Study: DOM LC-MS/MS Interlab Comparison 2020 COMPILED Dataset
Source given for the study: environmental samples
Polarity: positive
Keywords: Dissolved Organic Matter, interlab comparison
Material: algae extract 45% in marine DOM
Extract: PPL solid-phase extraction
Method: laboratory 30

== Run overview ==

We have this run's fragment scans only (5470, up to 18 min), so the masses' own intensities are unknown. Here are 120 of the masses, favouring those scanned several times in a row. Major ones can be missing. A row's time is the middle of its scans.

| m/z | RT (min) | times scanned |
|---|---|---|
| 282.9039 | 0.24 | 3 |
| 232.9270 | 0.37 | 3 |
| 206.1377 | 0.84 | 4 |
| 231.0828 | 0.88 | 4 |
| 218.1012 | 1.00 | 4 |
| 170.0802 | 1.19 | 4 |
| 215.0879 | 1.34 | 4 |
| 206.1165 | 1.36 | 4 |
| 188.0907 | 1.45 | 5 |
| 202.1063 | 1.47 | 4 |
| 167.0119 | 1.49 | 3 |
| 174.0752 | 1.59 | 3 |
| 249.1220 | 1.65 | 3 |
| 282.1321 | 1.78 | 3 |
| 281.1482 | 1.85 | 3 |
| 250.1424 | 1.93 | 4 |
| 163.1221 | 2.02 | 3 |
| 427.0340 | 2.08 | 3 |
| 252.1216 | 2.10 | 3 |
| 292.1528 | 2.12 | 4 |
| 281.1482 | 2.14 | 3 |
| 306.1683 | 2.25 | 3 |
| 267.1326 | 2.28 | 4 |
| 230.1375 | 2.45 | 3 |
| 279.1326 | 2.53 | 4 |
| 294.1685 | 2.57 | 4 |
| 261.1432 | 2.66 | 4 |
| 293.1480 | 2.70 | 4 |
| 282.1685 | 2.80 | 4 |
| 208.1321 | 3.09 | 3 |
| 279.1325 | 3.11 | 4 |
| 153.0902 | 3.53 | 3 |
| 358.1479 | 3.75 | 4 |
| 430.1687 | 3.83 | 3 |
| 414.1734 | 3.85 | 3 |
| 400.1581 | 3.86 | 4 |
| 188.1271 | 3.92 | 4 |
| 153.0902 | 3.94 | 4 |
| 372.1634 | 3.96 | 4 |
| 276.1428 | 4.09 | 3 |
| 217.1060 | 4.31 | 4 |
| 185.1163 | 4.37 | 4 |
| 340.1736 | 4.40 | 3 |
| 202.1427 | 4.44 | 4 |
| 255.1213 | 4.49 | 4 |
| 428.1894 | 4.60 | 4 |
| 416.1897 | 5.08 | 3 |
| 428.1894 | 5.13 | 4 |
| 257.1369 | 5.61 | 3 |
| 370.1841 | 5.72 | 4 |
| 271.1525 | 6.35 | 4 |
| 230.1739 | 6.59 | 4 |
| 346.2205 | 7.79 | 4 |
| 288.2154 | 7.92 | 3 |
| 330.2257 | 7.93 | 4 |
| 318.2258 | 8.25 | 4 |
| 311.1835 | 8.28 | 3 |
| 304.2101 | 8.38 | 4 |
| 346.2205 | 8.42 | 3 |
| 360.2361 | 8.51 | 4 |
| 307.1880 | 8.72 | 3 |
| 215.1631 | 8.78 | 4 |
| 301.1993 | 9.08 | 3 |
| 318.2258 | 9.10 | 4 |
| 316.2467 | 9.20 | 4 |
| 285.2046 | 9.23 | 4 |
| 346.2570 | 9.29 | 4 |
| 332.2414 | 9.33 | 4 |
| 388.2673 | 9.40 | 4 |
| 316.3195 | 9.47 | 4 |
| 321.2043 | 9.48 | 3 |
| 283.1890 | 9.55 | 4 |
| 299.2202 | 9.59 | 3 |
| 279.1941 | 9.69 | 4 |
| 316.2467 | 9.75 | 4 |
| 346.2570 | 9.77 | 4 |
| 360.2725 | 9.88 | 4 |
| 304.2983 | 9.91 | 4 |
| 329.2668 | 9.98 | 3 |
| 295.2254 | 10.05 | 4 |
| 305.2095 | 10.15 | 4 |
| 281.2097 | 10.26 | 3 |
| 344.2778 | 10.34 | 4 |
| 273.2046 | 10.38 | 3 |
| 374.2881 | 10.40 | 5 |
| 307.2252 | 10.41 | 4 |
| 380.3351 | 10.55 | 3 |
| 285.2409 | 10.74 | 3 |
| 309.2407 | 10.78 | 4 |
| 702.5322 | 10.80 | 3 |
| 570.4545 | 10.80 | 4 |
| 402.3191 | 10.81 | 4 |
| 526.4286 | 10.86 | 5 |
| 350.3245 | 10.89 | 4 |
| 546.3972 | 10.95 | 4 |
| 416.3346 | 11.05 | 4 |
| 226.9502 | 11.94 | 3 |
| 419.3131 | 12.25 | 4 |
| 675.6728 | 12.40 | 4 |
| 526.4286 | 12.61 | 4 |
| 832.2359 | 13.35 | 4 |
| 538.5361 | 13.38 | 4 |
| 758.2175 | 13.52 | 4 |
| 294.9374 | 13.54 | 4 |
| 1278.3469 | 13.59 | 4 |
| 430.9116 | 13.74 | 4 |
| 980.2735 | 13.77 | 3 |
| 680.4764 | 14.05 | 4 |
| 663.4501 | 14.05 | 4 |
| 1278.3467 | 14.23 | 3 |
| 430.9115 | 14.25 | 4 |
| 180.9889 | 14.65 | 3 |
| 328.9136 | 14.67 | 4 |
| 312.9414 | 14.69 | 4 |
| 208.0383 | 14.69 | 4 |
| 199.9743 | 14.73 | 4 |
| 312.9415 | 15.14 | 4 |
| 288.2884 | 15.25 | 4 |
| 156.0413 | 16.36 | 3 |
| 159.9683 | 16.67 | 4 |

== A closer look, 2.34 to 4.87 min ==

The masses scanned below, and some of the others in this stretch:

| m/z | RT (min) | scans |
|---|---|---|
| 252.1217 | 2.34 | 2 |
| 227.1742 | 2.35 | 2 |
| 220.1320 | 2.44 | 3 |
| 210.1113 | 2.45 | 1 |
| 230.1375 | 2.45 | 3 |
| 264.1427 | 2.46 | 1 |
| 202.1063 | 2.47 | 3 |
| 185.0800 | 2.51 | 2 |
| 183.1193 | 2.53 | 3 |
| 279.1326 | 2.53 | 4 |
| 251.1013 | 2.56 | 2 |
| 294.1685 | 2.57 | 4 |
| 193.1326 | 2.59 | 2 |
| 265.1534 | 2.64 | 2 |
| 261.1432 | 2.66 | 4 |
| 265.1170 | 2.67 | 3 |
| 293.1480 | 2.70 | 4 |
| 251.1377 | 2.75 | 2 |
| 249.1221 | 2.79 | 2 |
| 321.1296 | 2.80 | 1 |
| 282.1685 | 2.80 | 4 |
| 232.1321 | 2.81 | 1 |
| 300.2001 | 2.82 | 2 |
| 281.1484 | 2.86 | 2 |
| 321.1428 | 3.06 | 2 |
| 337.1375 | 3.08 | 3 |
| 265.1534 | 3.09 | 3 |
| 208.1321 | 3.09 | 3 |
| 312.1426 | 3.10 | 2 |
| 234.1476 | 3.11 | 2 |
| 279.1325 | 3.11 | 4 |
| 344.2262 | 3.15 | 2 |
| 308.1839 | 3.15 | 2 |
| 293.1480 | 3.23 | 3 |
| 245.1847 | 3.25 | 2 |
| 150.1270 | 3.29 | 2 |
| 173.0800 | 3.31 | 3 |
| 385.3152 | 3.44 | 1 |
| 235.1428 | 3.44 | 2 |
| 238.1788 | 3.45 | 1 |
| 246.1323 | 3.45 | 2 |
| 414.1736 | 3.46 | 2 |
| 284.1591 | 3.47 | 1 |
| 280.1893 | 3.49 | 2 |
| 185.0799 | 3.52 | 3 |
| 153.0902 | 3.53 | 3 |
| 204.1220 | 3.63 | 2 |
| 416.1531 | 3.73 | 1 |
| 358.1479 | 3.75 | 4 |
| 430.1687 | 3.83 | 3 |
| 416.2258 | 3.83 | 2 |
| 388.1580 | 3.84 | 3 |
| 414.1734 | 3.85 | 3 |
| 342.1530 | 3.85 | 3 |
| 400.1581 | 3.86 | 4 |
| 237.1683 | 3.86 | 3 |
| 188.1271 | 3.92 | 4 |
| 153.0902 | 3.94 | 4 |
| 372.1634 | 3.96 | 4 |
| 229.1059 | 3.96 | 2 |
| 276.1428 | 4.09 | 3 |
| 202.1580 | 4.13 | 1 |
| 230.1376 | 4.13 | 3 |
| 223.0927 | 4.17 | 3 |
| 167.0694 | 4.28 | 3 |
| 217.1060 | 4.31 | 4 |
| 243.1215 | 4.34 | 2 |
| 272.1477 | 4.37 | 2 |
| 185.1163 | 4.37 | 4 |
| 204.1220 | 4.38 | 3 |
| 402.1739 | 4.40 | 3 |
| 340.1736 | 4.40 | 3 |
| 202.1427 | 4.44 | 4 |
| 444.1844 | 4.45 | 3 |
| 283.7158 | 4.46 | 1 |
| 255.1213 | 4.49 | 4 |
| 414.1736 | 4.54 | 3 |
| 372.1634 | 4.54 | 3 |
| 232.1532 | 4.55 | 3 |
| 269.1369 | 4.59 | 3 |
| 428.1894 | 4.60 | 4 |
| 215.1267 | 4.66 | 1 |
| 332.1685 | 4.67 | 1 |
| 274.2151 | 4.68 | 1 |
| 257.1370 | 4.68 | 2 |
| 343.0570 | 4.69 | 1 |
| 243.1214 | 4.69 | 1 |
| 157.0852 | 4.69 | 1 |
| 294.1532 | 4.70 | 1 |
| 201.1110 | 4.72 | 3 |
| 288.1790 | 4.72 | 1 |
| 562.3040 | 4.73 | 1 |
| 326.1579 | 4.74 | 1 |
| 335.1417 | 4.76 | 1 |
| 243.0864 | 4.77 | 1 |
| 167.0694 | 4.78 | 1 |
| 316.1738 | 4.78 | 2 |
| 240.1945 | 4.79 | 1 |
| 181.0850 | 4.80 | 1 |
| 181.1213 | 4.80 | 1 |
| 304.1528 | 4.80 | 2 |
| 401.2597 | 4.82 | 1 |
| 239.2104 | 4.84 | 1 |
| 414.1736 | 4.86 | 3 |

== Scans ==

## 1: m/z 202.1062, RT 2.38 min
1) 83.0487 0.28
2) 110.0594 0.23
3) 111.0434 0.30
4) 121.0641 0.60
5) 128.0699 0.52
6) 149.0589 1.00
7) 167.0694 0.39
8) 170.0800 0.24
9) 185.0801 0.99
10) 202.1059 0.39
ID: Composition C9H16NO4+; not identified further.

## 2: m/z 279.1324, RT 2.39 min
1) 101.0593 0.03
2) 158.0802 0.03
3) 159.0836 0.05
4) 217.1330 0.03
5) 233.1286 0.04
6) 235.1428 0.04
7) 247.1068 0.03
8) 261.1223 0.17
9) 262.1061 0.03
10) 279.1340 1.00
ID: Composition C14H19N2O4+; not identified further.

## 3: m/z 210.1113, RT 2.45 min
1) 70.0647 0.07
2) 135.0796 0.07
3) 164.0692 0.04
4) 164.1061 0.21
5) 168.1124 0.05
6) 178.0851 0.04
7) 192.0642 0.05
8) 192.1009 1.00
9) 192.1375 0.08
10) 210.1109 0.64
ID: C11H16NO3+; most likely C11H15NO3 as [M+H]+. No structure assigned.

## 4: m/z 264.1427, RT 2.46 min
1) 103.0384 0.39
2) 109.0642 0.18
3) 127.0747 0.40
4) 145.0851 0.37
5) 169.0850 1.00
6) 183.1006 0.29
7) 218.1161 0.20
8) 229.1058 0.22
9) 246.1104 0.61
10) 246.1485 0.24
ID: C11H22NO6+; most likely C11H18O6 as [M+NH4]+. No structure assigned.

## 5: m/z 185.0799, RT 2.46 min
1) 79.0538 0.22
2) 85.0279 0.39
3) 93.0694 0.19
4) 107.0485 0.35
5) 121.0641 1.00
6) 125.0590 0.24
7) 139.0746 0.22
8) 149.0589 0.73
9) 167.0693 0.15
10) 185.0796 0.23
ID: Composition C9H13O4+; not identified further.

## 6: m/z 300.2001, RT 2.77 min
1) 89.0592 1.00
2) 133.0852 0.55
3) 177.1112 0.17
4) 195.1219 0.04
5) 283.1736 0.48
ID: C12H26O7, seen as [M+NH4]+; assigned to Hexaethylene glycol, OCCOCCOCCOCCOCCOCCO. Class: Organooxygen compounds.
Candidates for C12H26O7 [M+NH4]+, with the chance of each:
  Hexaethylene glycol, OCCOCCOCCOCCOCCOCCO 95%
  other 5%

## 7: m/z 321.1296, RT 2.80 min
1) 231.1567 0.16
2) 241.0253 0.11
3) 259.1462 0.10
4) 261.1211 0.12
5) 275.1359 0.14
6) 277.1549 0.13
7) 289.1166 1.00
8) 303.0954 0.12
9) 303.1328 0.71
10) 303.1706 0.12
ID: Elutes with scan 6, and the two masses fit one molecule, C12H26O7, as [M+NH4]+ there and [M+K]+ here. Without that clue: No confident formula. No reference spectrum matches.

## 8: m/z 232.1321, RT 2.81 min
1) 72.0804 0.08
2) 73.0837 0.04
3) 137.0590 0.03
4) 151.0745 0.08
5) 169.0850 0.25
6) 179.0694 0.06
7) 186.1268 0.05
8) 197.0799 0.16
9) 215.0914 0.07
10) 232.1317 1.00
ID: Precursor loses CH2O2 to 186.1268. Best ion formula, uncertain: C14H18NO2+.

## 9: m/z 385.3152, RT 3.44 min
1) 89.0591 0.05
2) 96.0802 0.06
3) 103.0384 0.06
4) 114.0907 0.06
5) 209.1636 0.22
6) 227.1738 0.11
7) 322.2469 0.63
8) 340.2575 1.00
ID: Precursor loses C2H7N to 340.2575. Fragments with one fitting formula: 114.0907 C6H12NO+, 103.0384 C4H7O3+, 96.0802 C6H10N+. Ranked ion formulas (unconfirmed): C20H41N4O3+, score 0.79. The first would be C20H40N4O3 as [M+H]+. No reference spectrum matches.

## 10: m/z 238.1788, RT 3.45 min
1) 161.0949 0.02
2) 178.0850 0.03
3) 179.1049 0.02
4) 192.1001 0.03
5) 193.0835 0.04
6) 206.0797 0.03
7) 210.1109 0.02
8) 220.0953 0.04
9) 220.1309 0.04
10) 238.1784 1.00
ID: Precursor loses C3H9N to 179.1049. Best ion formula, uncertain: C14H24NO2+. This ion alone may not settle the call.

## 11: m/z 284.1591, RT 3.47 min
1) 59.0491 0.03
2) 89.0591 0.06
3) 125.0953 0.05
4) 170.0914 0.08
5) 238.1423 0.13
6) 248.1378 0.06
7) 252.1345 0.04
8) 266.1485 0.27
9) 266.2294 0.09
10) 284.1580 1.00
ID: Precursor loses H2O to 266.1485, 2 H2O to 248.1378. Best ion formula, uncertain: C13H22N3O4+. This ion alone may not settle the call.

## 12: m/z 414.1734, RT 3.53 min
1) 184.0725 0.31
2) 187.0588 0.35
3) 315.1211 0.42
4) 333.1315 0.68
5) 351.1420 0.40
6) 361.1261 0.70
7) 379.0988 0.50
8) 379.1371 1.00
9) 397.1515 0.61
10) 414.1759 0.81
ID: Precursor loses H2O + NH3 to 379.1371. Ranked ion formulas (unconfirmed): C19H28NO9+, score 0.83. The first would be C19H27NO9 as [M+H]+. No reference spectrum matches.

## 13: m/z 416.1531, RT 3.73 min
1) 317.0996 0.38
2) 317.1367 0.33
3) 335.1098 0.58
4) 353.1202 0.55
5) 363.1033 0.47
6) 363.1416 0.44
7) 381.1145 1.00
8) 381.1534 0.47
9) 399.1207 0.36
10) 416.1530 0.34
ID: C18H26NO10+; most likely C18H22O10 as [M+NH4]+. No structure assigned.

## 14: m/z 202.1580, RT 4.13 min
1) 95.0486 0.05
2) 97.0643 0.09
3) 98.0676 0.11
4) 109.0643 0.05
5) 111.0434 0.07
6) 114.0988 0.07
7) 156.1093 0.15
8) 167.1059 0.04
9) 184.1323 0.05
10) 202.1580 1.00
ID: No confident formula. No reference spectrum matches.

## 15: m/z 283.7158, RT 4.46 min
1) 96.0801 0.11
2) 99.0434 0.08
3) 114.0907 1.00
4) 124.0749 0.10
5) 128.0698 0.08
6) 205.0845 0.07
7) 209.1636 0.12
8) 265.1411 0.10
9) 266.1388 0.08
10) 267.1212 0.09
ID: No confident formula. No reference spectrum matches.

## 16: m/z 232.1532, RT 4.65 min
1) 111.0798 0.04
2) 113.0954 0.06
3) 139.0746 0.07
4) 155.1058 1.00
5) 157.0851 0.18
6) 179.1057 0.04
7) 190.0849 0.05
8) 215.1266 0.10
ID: Composition C11H22NO4+; not identified further.

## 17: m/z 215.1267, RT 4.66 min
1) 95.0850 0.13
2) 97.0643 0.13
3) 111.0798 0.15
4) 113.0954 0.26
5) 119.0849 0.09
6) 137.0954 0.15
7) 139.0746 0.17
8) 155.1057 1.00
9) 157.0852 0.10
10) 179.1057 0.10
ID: Composition C11H19O4+; not identified further. Class: Keto acids and derivatives.

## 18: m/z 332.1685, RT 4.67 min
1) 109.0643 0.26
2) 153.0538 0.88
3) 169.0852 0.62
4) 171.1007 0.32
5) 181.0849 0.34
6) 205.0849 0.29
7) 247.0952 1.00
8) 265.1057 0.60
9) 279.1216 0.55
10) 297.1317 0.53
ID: C15H26NO7+; most likely C15H22O7 as [M+NH4]+. No structure assigned.

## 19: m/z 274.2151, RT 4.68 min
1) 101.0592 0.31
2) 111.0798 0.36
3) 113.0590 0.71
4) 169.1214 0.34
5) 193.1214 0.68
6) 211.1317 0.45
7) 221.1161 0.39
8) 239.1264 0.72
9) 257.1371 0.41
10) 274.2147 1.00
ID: Fragments with one fitting formula: 111.0798 C7H11O+. No confident formula. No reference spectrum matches.

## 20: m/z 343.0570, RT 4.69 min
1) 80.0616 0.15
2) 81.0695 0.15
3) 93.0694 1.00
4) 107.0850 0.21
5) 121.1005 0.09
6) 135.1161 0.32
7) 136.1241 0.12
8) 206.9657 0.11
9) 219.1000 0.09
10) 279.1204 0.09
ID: Fragments with one fitting formula: 135.1161 C10H15+, 121.1005 C9H13+, 107.0850 C8H11+, 93.0694 C7H9+, 81.0695 C6H9+. Ranked ion formulas (unconfirmed): C16H20ClO2S2+, score 0.14. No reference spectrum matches.

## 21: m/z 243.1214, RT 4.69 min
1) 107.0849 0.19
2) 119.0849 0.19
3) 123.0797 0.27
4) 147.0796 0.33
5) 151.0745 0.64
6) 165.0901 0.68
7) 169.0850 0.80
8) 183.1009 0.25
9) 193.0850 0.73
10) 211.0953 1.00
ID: C12H19O5+; most likely C12H18O5 as [M+H]+. No structure assigned.

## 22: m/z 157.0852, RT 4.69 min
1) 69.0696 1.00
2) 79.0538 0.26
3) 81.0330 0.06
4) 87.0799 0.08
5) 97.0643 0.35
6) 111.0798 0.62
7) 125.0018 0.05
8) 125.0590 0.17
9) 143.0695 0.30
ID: Composition C8H13O3+; not identified further.

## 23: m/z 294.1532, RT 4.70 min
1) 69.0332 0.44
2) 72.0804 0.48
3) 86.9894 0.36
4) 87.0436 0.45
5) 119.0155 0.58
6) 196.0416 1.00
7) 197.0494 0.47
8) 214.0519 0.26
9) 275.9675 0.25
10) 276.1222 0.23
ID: Composition C12H24NO7+; not identified further. This scan alone may not settle the call.

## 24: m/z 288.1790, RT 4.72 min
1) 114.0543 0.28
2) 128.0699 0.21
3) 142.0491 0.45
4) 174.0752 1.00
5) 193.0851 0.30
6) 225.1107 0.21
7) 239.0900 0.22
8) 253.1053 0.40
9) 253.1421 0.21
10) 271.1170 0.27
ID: Precursor loses H2O + NH3 to 253.1421. Best ion formula, uncertain: C14H26NO5+.

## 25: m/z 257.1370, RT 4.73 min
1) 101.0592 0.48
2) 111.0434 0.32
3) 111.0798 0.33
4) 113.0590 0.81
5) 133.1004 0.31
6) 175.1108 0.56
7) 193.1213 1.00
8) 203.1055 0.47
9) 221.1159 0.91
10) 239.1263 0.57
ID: Composition C13H21O5+; not identified further.

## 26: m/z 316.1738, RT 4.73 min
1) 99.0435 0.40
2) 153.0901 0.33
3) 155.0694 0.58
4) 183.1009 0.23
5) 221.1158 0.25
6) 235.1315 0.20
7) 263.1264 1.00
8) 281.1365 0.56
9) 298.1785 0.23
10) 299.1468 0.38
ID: C15H26NO6+; most likely C15H22O6 as [M+NH4]+. No structure assigned.

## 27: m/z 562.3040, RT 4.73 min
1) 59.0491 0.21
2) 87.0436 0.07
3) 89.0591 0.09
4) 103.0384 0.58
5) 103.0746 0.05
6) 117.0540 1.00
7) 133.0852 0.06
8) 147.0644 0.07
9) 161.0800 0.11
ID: Tentatively COC(=O)COCCOCCOCCOCCOCCOCCOCCOCCOCCOCC(=O)O (C23H44O14, [M+NH4]+). Class: Carboxylic acids and derivatives.
Candidates for C23H44O14 [M+NH4]+, with the chance of each:
  COC(=O)COCCOCCOCCOCCOCCOCCOCCOCCOCCOCC(=O)O 63%
  other 37%

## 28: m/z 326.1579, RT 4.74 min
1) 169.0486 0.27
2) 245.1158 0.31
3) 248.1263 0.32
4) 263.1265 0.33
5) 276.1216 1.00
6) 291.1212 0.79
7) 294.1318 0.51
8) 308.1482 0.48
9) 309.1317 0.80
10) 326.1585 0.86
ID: Precursor loses NH3 to 309.1317, H2O to 308.1482, CH4O to 294.1318, H2O + NH3 to 291.1212. Composition C16H24NO6+; not identified further. This scan alone may not settle the call.

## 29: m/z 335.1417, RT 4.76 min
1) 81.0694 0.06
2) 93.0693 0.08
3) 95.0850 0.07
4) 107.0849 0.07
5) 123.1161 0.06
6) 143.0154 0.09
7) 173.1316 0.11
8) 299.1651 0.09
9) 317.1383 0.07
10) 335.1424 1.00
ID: Precursor loses HCl to 299.1651. Fragments with one fitting formula: 173.1316 C13H17+, 123.1161 C9H15+, 107.0849 C8H11+, 95.0850 C7H11+, 93.0693 C7H9+. No confident formula. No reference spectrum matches.

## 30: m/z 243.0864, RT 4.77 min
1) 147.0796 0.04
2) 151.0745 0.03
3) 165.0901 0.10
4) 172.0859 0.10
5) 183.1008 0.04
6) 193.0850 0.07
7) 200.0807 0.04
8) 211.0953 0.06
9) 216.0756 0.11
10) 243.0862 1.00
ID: Precursor loses HCN to 216.0756, HNCO to 200.0807. Likely lumichrome, Cc1cc2nc3[nH]c(=O)[nH]c(=O)c3nc2cc1C or a close isomer (C12H10N4O2, [M+H]+).

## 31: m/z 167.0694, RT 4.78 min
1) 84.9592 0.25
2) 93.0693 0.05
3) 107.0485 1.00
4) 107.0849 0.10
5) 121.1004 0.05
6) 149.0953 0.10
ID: Precursor loses C2H4O2 to 107.0485. [M+H]+ of C9H10O3; a weak lead is methyl 4-hydroxyphenylacetate, COC(=O)Cc1ccc(O)cc1 or something close to it.
Candidates for C9H10O3 [M+H]+, with the chance of each:
  methyl 4-hydroxyphenylacetate, COC(=O)Cc1ccc(O)cc1 12%
  3-(4-hydroxyphenyl)propionic acid, O=C(O)CCc1ccc(O)cc1 5%
  other 83%

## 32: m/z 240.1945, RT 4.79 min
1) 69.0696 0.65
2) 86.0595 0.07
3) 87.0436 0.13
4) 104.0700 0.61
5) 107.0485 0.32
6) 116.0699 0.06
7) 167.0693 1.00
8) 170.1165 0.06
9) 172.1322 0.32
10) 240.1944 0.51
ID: Precursor loses C5H8 to 172.1322. C14H26NO2+; most likely C14H25NO2 as [M+H]+. No structure assigned.
Candidates for C14H25NO2 [M+H]+, with the chance of each:
  CC(C)=CCN(CC=C(C)C)CCCC(=O)O (in silico) 17%
  other 83%

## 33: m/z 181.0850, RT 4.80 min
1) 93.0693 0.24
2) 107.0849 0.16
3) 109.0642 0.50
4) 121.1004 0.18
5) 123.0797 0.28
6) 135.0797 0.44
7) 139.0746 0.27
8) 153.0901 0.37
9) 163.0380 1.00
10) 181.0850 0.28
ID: Precursor loses CO to 153.0901, C2H2O to 139.0746, CH2O2 to 135.0797, C2H2O3 to 107.0849. Composition C10H13O3+; not identified further.

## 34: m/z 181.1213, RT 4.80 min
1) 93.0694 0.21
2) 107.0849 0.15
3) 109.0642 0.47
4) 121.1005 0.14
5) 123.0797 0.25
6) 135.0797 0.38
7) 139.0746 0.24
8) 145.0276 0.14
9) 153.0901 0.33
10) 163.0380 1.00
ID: Precursor loses C2H4 to 153.0901, C3H6 to 139.0746, C2H6O to 135.0797, C2H4O2 to 121.1005. Composition C11H17O2+; not identified further.

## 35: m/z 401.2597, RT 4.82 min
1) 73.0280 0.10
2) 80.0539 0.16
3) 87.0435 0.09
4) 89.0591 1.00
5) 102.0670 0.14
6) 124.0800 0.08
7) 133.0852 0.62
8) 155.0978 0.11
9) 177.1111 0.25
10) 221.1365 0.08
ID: Fragments with one fitting formula: 133.0852 C6H13O3+, 89.0591 C4H9O2+, 87.0435 C4H7O2+, 73.0280 C3H5O2+. Often a marker: 133.0852 (polyethylene glycol unit), 89.0591 (polyethylene glycol unit); isomers are possible. No confident formula. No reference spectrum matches.

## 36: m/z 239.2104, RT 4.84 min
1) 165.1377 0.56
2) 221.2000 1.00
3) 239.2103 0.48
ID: Precursor loses H2O to 221.2000. C14H27N2O+; most likely C14H26N2O as [M+H]+. No structure assigned.

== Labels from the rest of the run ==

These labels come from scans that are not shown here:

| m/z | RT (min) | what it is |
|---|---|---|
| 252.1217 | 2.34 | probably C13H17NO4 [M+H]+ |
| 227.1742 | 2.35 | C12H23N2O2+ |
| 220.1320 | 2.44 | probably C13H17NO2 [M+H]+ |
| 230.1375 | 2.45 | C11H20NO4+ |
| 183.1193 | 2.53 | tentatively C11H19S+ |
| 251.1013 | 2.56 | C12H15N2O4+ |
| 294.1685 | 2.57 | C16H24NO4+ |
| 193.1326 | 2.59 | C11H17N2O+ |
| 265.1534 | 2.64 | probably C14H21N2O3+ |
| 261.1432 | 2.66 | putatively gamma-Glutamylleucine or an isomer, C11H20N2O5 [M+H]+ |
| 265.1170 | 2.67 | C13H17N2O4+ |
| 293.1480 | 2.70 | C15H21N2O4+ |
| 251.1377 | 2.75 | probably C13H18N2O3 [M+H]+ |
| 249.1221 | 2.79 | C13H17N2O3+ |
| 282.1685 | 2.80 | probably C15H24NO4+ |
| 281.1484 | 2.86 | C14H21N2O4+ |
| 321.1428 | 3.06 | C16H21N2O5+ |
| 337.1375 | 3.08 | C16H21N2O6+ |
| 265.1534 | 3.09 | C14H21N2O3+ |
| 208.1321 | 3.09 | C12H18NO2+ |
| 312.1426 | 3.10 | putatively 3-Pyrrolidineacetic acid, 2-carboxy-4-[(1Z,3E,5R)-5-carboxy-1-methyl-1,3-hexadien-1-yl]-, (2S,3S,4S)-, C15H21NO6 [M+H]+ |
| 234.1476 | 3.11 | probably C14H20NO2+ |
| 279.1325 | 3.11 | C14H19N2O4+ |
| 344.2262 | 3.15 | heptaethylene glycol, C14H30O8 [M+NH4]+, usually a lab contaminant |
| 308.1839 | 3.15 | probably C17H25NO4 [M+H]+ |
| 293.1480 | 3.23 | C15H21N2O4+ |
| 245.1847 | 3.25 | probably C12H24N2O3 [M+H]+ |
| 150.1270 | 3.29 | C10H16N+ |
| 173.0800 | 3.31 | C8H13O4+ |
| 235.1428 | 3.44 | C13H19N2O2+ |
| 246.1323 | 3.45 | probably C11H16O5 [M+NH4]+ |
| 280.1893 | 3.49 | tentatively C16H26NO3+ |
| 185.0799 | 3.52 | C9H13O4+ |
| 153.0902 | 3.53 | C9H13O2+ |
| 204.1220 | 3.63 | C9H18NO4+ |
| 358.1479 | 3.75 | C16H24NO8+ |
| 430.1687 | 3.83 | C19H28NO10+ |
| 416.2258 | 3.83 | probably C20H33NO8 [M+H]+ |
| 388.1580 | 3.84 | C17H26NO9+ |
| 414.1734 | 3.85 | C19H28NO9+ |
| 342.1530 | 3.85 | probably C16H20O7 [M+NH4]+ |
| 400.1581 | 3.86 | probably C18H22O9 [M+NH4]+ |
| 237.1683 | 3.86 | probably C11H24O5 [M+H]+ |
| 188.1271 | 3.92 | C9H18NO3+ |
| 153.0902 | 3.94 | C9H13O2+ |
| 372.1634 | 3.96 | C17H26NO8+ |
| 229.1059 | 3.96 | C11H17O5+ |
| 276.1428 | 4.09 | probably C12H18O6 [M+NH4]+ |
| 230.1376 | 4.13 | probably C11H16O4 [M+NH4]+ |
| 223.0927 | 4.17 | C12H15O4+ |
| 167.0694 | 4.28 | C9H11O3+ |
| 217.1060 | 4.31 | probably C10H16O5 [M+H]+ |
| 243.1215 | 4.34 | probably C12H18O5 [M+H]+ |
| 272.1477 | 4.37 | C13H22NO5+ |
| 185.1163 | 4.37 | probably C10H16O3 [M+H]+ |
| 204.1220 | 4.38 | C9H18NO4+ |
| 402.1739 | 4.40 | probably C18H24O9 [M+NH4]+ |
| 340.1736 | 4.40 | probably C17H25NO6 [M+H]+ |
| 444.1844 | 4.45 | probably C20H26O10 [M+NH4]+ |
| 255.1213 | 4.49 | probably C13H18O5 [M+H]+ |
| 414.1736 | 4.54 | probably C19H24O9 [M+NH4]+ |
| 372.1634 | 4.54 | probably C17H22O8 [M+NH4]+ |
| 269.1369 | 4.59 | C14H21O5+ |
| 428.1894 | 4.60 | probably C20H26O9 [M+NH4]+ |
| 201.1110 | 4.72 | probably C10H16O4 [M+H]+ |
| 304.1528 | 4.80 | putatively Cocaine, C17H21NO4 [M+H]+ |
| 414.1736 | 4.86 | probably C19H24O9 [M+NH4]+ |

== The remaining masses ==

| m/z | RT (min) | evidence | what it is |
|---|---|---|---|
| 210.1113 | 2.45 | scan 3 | probably C11H15NO3 [M+H]+ |
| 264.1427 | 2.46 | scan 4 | probably C11H18O6 [M+NH4]+ |
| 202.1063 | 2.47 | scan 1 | C9H16NO4+ |
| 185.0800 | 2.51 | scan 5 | C9H13O4+ |
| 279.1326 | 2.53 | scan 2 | C14H19N2O4+ |
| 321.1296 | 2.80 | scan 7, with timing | probably [M+K]+ of the molecule that gives 300.2001 (Hexaethylene glycol), usually a lab contaminant |
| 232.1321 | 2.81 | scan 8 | tentatively C14H18NO2+ |
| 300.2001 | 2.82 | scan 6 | Hexaethylene glycol, C12H26O7 [M+NH4]+, usually a lab contaminant |
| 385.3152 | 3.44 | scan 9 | unlabelled |
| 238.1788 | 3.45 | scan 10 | tentatively C14H24NO2+ |
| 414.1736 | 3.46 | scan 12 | unlabelled |
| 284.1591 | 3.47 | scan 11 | tentatively C13H22N3O4+ |
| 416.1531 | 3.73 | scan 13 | probably C18H22O10 [M+NH4]+ |
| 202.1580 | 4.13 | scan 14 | unlabelled |
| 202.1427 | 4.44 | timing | probably [M+NH4]+ of the molecule that gives 185.1163 (C10H16O3) |
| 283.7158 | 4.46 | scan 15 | unlabelled |
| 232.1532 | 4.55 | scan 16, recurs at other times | C11H22NO4+ (perhaps background, or a peak's tail) |
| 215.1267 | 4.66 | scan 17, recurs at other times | C11H19O4+ (perhaps background, or a peak's tail) |
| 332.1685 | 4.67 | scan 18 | probably C15H22O7 [M+NH4]+ |
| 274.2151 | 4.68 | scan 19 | unlabelled |
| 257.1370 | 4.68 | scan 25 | C13H21O5+ |
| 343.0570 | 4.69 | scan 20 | unlabelled |
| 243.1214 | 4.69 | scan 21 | probably C12H18O5 [M+H]+ |
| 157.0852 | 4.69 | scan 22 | C8H13O3+ |
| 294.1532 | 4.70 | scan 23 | probably C12H24NO7+ |
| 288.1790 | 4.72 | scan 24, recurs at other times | tentatively C14H26NO5+ (perhaps background, or a peak's tail) |
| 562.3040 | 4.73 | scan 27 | tentatively COC(=O)COCCOCCOCCOCCOCCOCCOCCOCCOCCOCC(=O)O, C23H44O14 [M+NH4]+, usually a lab contaminant |
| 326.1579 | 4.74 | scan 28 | probably C16H24NO6+ |
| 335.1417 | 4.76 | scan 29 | unlabelled |
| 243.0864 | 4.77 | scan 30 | likely lumichrome or an isomer, C12H10N4O2 [M+H]+ |
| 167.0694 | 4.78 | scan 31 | tentatively methyl 4-hydroxyphenylacetate or an isomer, C9H10O3 [M+H]+ |
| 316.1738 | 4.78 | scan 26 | probably C15H22O6 [M+NH4]+ |
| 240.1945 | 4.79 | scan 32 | probably C14H25NO2 [M+H]+ |
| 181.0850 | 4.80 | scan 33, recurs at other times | C10H13O3+ (perhaps background, or a peak's tail) |
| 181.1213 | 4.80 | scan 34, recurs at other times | C11H17O2+ (perhaps background, or a peak's tail) |
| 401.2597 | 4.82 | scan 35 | unlabelled |
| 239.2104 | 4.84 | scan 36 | probably C14H26N2O [M+H]+ |

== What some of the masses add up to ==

- At 2.82 min, 2 masses probably come from one molecule, Hexaethylene glycol (C12H26O7), usually a lab contaminant: 300.2001 [M+NH4]+ and 321.1296 [M+K]+.
- At 4.37 min, 2 masses probably come from one molecule, C10H16O3: 185.1163 [M+H]+ and 202.1427 [M+NH4]+.